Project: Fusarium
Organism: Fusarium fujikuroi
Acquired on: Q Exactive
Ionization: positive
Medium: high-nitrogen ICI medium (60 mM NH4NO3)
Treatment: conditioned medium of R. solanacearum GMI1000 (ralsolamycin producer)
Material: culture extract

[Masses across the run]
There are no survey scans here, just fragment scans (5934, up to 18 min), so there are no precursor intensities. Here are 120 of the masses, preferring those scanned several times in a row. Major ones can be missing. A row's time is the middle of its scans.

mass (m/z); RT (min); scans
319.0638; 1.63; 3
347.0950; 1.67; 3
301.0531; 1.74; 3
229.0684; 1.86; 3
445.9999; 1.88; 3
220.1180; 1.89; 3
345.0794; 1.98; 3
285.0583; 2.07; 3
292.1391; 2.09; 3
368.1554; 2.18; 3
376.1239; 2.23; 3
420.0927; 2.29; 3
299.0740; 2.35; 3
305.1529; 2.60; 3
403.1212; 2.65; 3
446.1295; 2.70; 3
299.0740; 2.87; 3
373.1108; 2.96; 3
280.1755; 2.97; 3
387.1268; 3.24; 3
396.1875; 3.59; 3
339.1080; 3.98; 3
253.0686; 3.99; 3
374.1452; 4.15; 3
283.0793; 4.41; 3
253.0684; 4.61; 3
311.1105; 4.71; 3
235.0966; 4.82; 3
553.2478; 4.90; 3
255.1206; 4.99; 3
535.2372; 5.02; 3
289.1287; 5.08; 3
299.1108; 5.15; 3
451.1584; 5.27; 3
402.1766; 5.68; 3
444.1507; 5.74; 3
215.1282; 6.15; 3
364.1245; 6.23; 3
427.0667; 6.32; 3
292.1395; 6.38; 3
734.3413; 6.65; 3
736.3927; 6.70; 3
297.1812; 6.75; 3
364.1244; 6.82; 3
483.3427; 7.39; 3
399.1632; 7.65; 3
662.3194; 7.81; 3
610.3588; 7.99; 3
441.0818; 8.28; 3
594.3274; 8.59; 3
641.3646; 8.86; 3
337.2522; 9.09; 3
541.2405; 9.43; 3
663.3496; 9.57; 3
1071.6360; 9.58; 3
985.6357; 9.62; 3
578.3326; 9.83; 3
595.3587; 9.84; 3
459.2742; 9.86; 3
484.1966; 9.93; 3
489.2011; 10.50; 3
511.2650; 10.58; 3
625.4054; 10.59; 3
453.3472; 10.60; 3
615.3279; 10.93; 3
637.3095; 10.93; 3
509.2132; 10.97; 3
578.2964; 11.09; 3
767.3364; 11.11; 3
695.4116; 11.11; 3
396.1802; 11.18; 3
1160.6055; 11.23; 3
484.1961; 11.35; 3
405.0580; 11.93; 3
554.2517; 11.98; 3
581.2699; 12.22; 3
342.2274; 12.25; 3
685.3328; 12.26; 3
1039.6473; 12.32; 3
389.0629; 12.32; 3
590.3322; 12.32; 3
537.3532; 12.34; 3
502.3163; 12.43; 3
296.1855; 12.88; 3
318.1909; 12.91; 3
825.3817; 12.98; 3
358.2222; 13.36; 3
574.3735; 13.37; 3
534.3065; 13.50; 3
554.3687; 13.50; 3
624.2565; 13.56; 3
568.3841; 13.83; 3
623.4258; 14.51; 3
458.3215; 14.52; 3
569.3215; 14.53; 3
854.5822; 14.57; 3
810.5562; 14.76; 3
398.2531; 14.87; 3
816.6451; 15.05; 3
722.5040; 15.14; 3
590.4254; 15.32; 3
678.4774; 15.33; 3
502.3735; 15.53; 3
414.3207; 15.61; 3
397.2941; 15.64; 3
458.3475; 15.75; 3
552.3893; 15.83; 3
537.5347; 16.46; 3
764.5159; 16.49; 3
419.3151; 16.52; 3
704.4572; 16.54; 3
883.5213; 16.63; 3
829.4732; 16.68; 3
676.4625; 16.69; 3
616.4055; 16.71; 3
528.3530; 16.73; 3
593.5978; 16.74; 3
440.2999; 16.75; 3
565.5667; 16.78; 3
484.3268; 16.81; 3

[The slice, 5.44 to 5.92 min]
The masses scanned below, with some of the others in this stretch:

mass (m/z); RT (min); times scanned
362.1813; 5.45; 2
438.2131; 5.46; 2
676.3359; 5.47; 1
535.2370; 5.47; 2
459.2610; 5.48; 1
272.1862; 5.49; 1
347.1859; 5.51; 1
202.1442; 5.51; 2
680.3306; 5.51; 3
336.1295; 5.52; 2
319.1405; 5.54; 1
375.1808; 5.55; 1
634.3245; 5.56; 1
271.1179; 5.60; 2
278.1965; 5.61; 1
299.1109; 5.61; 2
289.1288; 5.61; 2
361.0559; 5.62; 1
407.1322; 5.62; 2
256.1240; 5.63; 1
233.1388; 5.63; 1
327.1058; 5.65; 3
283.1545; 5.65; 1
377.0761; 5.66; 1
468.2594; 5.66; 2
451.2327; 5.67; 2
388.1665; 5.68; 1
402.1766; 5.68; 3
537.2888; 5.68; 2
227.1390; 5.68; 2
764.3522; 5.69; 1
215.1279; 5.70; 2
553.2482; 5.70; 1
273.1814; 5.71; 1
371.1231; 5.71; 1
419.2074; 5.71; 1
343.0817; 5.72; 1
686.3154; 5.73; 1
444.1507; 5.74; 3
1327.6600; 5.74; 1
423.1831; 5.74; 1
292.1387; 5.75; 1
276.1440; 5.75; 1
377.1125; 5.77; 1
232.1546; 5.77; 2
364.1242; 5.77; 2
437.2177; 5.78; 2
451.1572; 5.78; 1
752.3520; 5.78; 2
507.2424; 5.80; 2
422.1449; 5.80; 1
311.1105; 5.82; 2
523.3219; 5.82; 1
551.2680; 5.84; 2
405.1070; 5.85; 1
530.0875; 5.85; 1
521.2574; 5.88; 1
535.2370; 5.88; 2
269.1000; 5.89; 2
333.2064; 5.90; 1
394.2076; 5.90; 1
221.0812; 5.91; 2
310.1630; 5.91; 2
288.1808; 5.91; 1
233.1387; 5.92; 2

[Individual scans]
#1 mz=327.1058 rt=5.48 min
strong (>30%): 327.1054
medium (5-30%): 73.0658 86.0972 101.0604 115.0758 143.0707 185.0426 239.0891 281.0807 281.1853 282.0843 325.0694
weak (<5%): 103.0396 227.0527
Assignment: By mass alone: 115.0758 C6H11O2+, 103.0396 C4H7O3+, 101.0604 C5H9O2+, 86.0972 C5H12N+. Commonly read as 86.0972 (leucine or isoleucine immonium), though other structures fit.

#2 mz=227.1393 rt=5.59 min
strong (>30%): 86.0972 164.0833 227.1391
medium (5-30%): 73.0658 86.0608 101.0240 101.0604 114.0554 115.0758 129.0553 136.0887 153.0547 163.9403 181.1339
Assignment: Likely formula C11H18N2O3 ([M+H]+, ion C11H19N2O3+). This scan alone may not settle the call.
Peak formulas, by exact mass:
- 73.0658 C4H9O+
- 86.0608 C4H8NO+
- 86.0972 C5H12N+
- 101.0240 C4H5O3+
- 101.0604 C5H9O2+
- 114.0554 C5H8NO2+
- 115.0758 C6H11O2+
- 129.0553 C6H9O3+
- 136.0887 C9H12O+•
- 153.0547 C8H9O3+
- 164.0833 C10H12O2+•
- 181.1339 C10H17N2O+
- 227.1391 precursor

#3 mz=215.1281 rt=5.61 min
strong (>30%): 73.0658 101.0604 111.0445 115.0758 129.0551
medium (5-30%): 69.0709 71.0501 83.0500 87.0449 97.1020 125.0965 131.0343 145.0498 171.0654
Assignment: Best ion formula, uncertain: C11H19O4+.
Peak formulas, by exact mass:
- 69.0709 C5H9+
- 71.0501 C4H7O+
- 73.0658 C4H9O+
- 83.0500 C5H7O+
- 87.0449 C4H7O2+
- 97.1020 C7H13+
- 101.0604 C5H9O2+
- 111.0445 C6H7O2+
- 115.0758 C6H11O2+
- 125.0965 C8H13O+
- 129.0551 C6H9O3+
- 131.0343 C5H7O4+
- 145.0498 C6H9O4+
- 171.0654 C8H11O4+

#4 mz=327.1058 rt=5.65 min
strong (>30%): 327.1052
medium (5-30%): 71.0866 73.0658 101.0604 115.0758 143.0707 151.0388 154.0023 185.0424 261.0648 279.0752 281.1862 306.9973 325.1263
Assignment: By mass alone: 115.0758 C6H11O2+, 101.0604 C5H9O2+.

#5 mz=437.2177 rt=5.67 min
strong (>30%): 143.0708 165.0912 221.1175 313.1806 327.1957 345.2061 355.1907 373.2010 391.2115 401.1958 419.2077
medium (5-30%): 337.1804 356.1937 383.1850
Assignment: Losses from the precursor: H2O to 419.2077. Ranked ion formulas (unconfirmed): C23H33O8+ 0.89. If right, neutral C23H32O8, [M+H]+. Assuming C23H33O8+: fragment formulas: 419.2077 C23H31O7+, 401.1958 C23H29O6+, 391.2115 C22H31O6+, 383.1850 C23H27O5+, 373.2010 C22H29O5+, 355.1907 C22H27O4+, 345.2061 C21H29O4+, 337.1804 C22H25O3+, 327.1957 C21H27O3+, 313.1806 C20H25O3+, 221.1175 C13H17O3+, 165.0912 C10H13O2+. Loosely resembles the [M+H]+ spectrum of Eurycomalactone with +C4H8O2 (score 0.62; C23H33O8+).

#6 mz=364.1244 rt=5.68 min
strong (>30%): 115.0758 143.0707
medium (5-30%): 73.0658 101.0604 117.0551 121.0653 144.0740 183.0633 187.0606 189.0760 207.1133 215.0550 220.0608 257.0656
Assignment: By mass alone: 121.0653 C8H9O+, 117.0551 C5H9O3+, 115.0758 C6H11O2+, 101.0604 C5H9O2+. Ranked ion formulas (unconfirmed): C14H22NO10+ 0.29.

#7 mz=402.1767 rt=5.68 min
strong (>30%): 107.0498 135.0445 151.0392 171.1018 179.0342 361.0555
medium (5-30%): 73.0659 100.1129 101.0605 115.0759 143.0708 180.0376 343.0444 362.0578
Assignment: By mass alone: 115.0759 C6H11O2+, 107.0498 C7H7O+, 101.0605 C5H9O2+, 100.1129 C6H14N+. Ranked ion formulas (unconfirmed): C18H28NO9+ 0.19.

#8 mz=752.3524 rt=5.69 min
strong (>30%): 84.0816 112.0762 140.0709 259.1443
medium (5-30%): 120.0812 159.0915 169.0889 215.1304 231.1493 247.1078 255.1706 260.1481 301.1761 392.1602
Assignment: By mass alone: 159.0915 C10H11N2+, 140.0709 C7H10NO2+, 120.0812 C8H10N+, 112.0762 C6H10NO+, 84.0816 C5H10N+. Commonly read as 159.0915 (tryptophan immonium), 84.0816 (lysine or pipecolate immonium), though other structures fit.

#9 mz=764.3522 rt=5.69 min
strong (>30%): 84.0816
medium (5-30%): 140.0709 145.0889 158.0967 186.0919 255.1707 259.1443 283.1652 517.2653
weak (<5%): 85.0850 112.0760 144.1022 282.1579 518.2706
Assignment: By mass alone: 158.0967 C11H12N+, 140.0709 C7H10NO2+, 84.0816 C5H10N+. Commonly read as 84.0816 (lysine or pipecolate immonium), though other structures fit.

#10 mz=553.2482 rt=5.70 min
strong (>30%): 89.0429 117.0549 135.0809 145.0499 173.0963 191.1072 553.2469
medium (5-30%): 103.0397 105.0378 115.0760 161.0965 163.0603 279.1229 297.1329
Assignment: By mass alone: 135.0809 C9H11O+, 117.0549 C5H9O3+, 115.0760 C6H11O2+, 103.0397 C4H7O3+. Ranked ion formulas (unconfirmed): C28H41O9S+ 0.09.

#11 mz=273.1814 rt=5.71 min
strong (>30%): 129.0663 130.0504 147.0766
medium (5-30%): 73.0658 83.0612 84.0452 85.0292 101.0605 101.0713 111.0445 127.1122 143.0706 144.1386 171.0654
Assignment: [M+H]+ of C13H24N2O4; best candidate, uncertain: N-octanoylglutamine, CCCCCCCC(=O)NC(CCC(N)=O)C(=O)O.
Candidates for C13H24N2O4 [M+H]+, with the chance of each:
- N-octanoylglutamine, CCCCCCCC(=O)NC(CCC(N)=O)C(=O)O (62%)
- other (38%)
Peak formulas, by exact mass:
- 73.0658 C4H9O+
- 83.0612 C4H7N2+
- 84.0452 C4H6NO+
- 85.0292 C4H5O2+
- 101.0605 C5H9O2+
- 101.0713 C4H9N2O+
- 111.0445 C6H7O2+
- 127.1122 C8H15O+
- 129.0663 C5H9N2O2+
- 130.0504 C5H8NO3+
- 144.1386 C8H18NO+
- 147.0766 C5H11N2O3+
- 171.0654 C8H11O4+

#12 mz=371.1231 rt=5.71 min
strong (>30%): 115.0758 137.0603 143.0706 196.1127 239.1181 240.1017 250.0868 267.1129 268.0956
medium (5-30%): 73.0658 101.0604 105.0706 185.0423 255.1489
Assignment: Ranked ion formulas (unconfirmed): C19H19N2O6+ 0.57. If right, neutral C19H18N2O6, [M+H]+. Assuming C19H19N2O6+: fragments: 267.1129 C16H15N2O2+, 255.1489 C16H19N2O+, 250.0868 C16H12NO2+, 240.1017 C15H14NO2+, 239.1181 C15H15N2O+, 196.1127 C14H14N+, 137.0603 C8H9O2+, 115.0758 C6H11O2+, 105.0706 C8H9+, 101.0604 C5H9O2+, 73.0658 C4H9O+.

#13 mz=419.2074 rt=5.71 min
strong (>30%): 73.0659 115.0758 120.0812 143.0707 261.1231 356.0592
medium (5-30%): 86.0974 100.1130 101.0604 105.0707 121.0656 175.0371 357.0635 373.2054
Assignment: By mass alone: 121.0656 C8H9O+, 120.0812 C8H10N+, 115.0758 C6H11O2+, 105.0707 C8H9+, 101.0604 C5H9O2+, 100.1130 C6H14N+, 86.0974 C5H12N+. Commonly read as 120.0812 (phenylalanine immonium), 86.0974 (leucine or isoleucine immonium), though other structures fit.

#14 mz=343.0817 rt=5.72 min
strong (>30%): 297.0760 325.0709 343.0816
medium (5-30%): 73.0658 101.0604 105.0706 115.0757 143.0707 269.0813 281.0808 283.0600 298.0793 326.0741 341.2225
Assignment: Best ion formula, uncertain: C18H15O7+. This scan alone may not settle the call.
Peak formulas, by exact mass:
- 105.0706 C8H9+
- 269.0813 C16H13O4+
- 281.0808 C17H13O4+
- 283.0600 C16H11O5+
- 297.0760 C17H13O5+
- 325.0709 C18H13O6+
- 343.0816 precursor

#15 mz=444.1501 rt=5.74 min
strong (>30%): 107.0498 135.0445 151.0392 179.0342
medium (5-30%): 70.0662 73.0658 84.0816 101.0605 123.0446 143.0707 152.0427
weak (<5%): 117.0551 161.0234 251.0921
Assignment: Ranked ion formulas (unconfirmed): C19H26NO11+ 0.88. Assuming C19H26NO11+: fragment formulas: 251.0921 C13H15O5+, 179.0342 C9H7O4+, 161.0234 C9H5O3+, 151.0392 C8H7O3+, 135.0445 C8H7O2+, 123.0446 C7H7O2+, 117.0551 C5H9O3+, 107.0498 C7H7O+, 101.0605 C5H9O2+, 73.0658 C4H9O+.

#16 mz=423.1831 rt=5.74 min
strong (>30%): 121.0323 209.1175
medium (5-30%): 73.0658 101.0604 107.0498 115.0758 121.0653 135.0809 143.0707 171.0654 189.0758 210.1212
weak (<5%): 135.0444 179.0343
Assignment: By mass alone: 135.0809 C9H11O+, 121.0653 C8H9O+, 115.0758 C6H11O2+, 107.0498 C7H7O+, 101.0604 C5H9O2+. Ranked ion formulas (unconfirmed): C22H31O6S+ 0.30.

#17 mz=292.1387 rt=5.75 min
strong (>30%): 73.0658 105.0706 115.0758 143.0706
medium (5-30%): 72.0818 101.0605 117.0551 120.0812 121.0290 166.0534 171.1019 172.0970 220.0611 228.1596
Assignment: By mass alone: 120.0812 C8H10N+, 117.0551 C5H9O3+, 115.0758 C6H11O2+, 105.0706 C8H9+, 101.0605 C5H9O2+. Commonly read as 120.0812 (phenylalanine immonium), though other structures fit.

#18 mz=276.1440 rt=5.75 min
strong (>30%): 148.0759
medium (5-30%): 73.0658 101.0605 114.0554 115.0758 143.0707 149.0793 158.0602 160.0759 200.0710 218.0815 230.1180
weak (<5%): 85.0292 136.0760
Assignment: Best ion formula, uncertain: C12H22NO6+. Another ion of the same compound would help confirm this.
Peak formulas, by exact mass:
- 73.0658 C4H9O+
- 101.0605 C5H9O2+
- 114.0554 C5H8NO2+
- 115.0758 C6H11O2+
- 136.0760 C8H10NO+
- 148.0759 C9H10NO+
- 158.0602 C10H8NO+
- 160.0759 C10H10NO+

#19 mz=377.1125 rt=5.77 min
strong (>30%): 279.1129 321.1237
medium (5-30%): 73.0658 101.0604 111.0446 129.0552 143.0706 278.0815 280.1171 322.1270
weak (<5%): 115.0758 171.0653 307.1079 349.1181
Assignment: By mass alone: 129.0552 C6H9O3+, 111.0446 C6H7O2+, 101.0604 C5H9O2+. Ranked ion formulas (unconfirmed): C21H17N2O5+ 0.43.

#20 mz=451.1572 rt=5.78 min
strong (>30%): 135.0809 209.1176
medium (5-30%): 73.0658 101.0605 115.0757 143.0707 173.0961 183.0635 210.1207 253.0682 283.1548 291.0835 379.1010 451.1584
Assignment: By mass alone: 135.0809 C9H11O+, 115.0757 C6H11O2+, 101.0605 C5H9O2+.

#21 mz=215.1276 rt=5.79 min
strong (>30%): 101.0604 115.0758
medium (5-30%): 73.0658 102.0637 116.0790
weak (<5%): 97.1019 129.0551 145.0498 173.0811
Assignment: Best ion formula, uncertain: C11H19O4+.
Peak formulas, by exact mass:
- 73.0658 C4H9O+
- 101.0604 C5H9O2+
- 115.0758 C6H11O2+
- 145.0498 C6H9O4+

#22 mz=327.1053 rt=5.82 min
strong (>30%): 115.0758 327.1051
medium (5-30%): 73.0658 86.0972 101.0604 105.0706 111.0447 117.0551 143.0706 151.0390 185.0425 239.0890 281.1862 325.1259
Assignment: By mass alone: 117.0551 C5H9O3+, 115.0758 C6H11O2+, 111.0447 C6H7O2+, 105.0706 C8H9+, 101.0604 C5H9O2+, 86.0972 C5H12N+. Commonly read as 86.0972 (leucine or isoleucine immonium), though other structures fit.

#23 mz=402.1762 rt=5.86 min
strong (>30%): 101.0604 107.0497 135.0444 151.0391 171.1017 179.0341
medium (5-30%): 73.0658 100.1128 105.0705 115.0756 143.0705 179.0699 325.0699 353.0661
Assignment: By mass alone: 115.0756 C6H11O2+, 107.0497 C7H7O+, 105.0705 C8H9+, 101.0604 C5H9O2+, 100.1128 C6H14N+.

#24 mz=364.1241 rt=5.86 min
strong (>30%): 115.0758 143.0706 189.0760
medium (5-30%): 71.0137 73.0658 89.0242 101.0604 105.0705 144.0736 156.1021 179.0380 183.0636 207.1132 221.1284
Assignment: Ranked ion formulas (unconfirmed): C14H22NO10+ 0.69. Assuming C14H22NO10+: fragment formulas: 189.0760 C8H13O5+, 156.1021 C8H14NO2+, 115.0758 C6H11O2+, 105.0705 C8H9+, 101.0604 C5H9O2+, 89.0242 C3H5O3+, 73.0658 C4H9O+, 71.0137 C3H3O2+.

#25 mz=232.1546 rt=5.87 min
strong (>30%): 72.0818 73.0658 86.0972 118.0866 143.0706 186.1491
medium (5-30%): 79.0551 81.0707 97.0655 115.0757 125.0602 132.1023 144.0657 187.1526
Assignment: Composition C11H22NO4+; not identified further.
Peak formulas, by exact mass:
- 72.0818 C4H10N+
- 73.0658 C4H9O+
- 79.0551 C6H7+
- 81.0707 C6H9+
- 86.0972 C5H12N+
- 97.0655 C6H9O+
- 115.0757 C6H11O2+
- 118.0866 C5H12NO2+
- 125.0602 C7H9O2+
- 132.1023 C6H14NO2+
- 144.0657 C6H10NO3+
- 186.1491 C10H20NO2+

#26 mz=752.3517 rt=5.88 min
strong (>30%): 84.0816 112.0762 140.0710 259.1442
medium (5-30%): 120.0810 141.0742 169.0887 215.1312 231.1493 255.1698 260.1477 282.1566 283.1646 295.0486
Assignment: By mass alone: 140.0710 C7H10NO2+, 120.0810 C8H10N+, 112.0762 C6H10NO+, 84.0816 C5H10N+. Commonly read as 84.0816 (lysine or pipecolate immonium), though other structures fit.

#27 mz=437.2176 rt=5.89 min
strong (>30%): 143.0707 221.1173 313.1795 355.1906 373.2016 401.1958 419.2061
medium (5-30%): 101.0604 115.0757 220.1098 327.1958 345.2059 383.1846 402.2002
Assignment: Best formula C23H32O8 as [M+H]+; not identified further.
Peak formulas, by exact mass:
- 101.0604 C5H9O2+
- 115.0757 C6H11O2+
- 220.1098 C13H16O3+•
- 221.1173 C13H17O3+
- 313.1795 C20H25O3+
- 327.1958 C21H27O3+
- 345.2059 C21H29O4+
- 355.1906 C22H27O4+
- 373.2016 C22H29O5+
- 401.1958 C23H29O6+
- 419.2061 C23H31O7+

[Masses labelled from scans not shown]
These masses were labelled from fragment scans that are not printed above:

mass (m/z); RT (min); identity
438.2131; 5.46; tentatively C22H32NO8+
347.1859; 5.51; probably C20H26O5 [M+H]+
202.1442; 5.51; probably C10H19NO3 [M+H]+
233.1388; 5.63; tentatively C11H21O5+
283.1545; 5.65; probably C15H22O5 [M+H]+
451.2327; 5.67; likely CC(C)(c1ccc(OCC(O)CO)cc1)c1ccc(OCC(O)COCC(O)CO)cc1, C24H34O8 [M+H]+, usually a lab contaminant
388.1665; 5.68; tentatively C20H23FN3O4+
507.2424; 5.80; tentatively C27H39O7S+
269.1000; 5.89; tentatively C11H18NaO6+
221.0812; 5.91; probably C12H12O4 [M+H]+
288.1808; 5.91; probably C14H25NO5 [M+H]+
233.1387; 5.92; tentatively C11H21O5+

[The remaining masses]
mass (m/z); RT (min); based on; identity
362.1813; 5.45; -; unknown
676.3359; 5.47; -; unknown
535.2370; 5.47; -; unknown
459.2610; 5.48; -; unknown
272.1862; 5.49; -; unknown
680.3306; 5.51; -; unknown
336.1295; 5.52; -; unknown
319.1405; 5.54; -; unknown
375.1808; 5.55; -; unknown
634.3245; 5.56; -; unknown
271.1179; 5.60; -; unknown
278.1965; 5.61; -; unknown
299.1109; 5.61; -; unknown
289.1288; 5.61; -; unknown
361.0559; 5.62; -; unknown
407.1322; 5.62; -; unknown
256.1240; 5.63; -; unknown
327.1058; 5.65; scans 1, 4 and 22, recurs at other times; unknown (perhaps background, or a peak's tail)
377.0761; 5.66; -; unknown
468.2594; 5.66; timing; probably [M+NH4]+ of the molecule that gives 451.2327 (C24H34O8), usually a lab contaminant
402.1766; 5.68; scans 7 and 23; unknown
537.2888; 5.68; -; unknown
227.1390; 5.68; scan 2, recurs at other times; probably C11H18N2O3 [M+H]+ (perhaps background, or a peak's tail)
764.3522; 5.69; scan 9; unknown
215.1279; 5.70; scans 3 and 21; tentatively C11H19O4+
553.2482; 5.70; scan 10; unknown
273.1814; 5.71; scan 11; tentatively N-octanoylglutamine, C13H24N2O4 [M+H]+
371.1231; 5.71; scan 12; unknown
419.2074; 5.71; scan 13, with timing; probably [M+H-H2O]+ of the molecule that gives 437.2177 (C23H32O8)
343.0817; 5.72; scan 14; tentatively C18H15O7+
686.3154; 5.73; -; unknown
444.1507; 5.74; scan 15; unknown
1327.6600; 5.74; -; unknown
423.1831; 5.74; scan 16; unknown
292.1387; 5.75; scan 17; unknown
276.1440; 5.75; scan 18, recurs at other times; tentatively C12H22NO6+ (perhaps background, or a peak's tail)
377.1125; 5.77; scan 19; unknown
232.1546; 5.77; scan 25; C11H22NO4+
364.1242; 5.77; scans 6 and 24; unknown
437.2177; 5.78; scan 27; probably C23H32O8 [M+H]+
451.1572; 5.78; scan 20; unknown
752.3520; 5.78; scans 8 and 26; unknown
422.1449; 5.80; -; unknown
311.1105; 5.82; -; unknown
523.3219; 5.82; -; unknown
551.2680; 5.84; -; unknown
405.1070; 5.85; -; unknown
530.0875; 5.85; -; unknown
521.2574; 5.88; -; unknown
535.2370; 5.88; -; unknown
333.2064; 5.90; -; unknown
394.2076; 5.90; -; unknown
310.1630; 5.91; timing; probably [M+Na]+ of the molecule that gives 288.1808 (C14H25NO5)

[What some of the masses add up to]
- At 5.67 min, 2 masses probably come from one molecule, likely CC(C)(c1ccc(OCC(O)CO)cc1)c1ccc(OCC(O)COCC(O)CO)cc1 (C24H34O8), usually a lab contaminant: 451.2327 [M+H]+ and 468.2594 [M+NH4]+.
- At 5.78 min, 2 masses probably come from one molecule, C23H32O8: 437.2177 [M+H]+ and 419.2074 [M+H-H2O]+.
- At 5.91 min, 2 masses probably come from one molecule, C14H25NO5: 288.1808 [M+H]+ and 310.1630 [M+Na]+.